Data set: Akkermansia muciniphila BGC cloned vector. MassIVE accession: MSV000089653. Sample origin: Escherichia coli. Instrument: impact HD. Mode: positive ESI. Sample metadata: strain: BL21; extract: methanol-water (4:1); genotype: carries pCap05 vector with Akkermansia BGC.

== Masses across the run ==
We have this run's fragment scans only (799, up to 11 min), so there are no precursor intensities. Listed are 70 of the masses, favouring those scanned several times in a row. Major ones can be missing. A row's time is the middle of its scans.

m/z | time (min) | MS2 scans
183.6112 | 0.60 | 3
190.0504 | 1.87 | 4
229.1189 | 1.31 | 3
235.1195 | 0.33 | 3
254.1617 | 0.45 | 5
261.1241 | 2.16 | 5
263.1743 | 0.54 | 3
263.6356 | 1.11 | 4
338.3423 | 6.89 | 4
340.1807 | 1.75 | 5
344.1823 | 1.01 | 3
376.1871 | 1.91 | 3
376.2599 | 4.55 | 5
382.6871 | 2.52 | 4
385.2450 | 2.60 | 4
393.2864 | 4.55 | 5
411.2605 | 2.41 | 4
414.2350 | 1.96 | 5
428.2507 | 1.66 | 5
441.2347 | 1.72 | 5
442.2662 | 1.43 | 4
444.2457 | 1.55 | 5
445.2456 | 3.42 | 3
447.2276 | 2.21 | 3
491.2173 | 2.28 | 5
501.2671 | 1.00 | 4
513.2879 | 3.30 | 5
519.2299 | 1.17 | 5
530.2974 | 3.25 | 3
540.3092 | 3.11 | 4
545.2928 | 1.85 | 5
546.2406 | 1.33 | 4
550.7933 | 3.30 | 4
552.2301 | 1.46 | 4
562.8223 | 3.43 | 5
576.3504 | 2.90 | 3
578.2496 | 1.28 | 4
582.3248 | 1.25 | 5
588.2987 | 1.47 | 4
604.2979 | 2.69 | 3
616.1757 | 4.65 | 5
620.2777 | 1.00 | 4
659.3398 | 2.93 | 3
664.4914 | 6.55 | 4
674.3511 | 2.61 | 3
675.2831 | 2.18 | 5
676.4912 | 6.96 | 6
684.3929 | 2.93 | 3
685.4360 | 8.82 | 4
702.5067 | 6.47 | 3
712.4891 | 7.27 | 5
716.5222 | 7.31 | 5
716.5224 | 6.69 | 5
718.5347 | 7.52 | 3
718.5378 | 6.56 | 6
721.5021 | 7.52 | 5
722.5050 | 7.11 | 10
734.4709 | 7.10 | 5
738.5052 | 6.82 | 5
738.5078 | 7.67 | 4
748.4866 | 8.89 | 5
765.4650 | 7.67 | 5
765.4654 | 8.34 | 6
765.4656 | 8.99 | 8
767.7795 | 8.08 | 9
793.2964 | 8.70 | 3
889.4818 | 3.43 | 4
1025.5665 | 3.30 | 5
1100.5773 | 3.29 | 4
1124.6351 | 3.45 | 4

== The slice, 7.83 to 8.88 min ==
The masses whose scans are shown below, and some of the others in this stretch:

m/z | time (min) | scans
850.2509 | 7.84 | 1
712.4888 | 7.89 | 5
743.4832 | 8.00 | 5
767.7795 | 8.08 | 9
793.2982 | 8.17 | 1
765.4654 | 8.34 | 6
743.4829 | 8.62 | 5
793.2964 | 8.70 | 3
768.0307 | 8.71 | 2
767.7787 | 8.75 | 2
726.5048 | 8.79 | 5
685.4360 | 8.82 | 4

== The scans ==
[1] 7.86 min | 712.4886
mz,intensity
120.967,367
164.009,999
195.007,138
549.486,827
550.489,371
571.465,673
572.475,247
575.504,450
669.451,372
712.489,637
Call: C37H72NNaO8P+; most likely C37H72NO8P as [M+Na]+. No structure assigned. Likely class: Glycerophospholipids.
Fragment ions: 164.009 = C2H8NNaO4P+; 549.486 = C33H66NaO4+; 575.504 = C35H68NaO4+; 669.451 = C35H67NaO8P+ (loss of C2H5N); 712.489 = precursor

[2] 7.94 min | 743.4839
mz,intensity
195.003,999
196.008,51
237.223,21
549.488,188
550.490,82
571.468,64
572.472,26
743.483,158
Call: C38H73NaO10P+; most likely C38H73O10P as [M+Na]+. No structure assigned. Likely class: Glycerophospholipids.
Fragment ions: 195.003 = C3H9NaO6P+; 549.488 = C33H66NaO4+; 743.483 = precursor

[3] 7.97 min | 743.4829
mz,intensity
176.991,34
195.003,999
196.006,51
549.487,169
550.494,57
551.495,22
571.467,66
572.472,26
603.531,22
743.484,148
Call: C38H73NaO10P+; most likely C38H73O10P as [M+Na]+. No structure assigned. Likely class: Glycerophospholipids.
Fragment ions: 195.003 = C3H9NaO6P+; 549.487 = C33H66NaO4+; 743.484 = precursor

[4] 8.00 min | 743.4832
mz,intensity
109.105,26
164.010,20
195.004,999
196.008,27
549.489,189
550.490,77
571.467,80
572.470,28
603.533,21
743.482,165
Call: C38H73NaO10P+; most likely C38H73O10P as [M+Na]+. No structure assigned. Likely class: Glycerophospholipids.
Fragment ions: 195.004 = C3H9NaO6P+; 743.482 = precursor

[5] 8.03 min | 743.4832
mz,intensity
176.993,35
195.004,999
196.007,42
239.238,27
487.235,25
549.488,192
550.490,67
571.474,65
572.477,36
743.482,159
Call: C38H73NaO10P+; most likely C38H73O10P as [M+Na]+. No structure assigned. Likely class: Glycerophospholipids.
Fragment ions: 195.004 = C3H9NaO6P+; 743.482 = precursor

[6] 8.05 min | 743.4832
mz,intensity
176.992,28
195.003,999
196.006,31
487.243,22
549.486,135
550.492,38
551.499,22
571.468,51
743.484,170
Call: C38H73NaO10P+; most likely C38H73O10P as [M+Na]+. No structure assigned. Likely class: Glycerophospholipids.
Fragment ions: 195.003 = C3H9NaO6P+; 549.486 = C33H66NaO4+; 743.484 = precursor

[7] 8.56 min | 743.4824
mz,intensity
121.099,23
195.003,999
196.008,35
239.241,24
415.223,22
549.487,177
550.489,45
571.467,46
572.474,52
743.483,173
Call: C38H73NaO10P+; most likely C38H73O10P as [M+Na]+. No structure assigned. Likely class: Glycerophospholipids.
Fragment ions: 195.003 = C3H9NaO6P+; 549.487 = C33H66NaO4+; 743.483 = precursor

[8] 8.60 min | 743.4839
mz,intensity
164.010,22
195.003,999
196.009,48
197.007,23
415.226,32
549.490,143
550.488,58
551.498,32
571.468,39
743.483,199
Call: C38H73NaO10P+; most likely C38H73O10P as [M+Na]+. No structure assigned. Likely class: Glycerophospholipids.
Fragment ions: 195.003 = C3H9NaO6P+; 549.490 = C35H65O4+; 743.483 = precursor

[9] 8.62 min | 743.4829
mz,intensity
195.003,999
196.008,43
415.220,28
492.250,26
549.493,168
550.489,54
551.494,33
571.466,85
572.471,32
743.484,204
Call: C38H73NaO10P+; most likely C38H73O10P as [M+Na]+. No structure assigned. Likely class: Glycerophospholipids.
Fragment ions: 195.003 = C3H9NaO6P+; 743.484 = precursor

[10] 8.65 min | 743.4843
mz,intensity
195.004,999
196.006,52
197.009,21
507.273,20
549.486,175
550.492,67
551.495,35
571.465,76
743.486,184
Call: C38H73NaO10P+; most likely C38H73O10P as [M+Na]+. No structure assigned. Likely class: Glycerophospholipids.
Fragment ions: 195.004 = C3H9NaO6P+; 549.486 = C33H66NaO4+; 743.486 = precursor

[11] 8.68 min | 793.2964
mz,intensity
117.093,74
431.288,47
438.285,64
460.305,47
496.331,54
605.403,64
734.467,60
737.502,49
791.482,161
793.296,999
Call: No annotation.

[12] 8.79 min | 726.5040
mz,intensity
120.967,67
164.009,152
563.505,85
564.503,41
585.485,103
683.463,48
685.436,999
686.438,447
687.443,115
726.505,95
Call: Ion formula probably C38H74NNaO8P+. Some main peaks are unassigned, so the spectrum may be mixed.

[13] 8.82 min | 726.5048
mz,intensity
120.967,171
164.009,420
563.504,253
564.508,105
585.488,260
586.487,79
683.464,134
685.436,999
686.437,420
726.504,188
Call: Ion formula probably C38H74NNaO8P+. Some main peaks are unassigned, so the spectrum may be mixed.

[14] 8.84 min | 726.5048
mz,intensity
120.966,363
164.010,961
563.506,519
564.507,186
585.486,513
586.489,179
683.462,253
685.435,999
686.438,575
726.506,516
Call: Ion formula probably C38H74NNaO8P+. Likely class: Glycerophospholipids.
Fragment ions: 164.010 = C2H8NNaO4P+; 563.506 = C36H67O4+; 585.486 = C36H66NaO4+

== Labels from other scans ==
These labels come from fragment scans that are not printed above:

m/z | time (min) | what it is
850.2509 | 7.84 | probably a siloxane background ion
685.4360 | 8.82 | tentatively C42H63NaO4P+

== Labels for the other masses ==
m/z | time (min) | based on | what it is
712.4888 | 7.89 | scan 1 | probably C37H72NO8P [M+Na]+
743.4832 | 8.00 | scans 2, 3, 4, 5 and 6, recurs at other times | probably C38H73O10P [M+Na]+ (perhaps background, or a peak's tail)
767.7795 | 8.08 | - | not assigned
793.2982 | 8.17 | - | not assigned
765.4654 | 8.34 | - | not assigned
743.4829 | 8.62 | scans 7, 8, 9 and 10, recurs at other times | probably C38H73O10P [M+Na]+ (perhaps background, or a peak's tail)
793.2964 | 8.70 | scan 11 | not assigned
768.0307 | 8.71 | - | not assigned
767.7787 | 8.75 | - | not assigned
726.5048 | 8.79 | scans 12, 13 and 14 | tentatively C38H74NNaO8P+ (the spectrum may be mixed)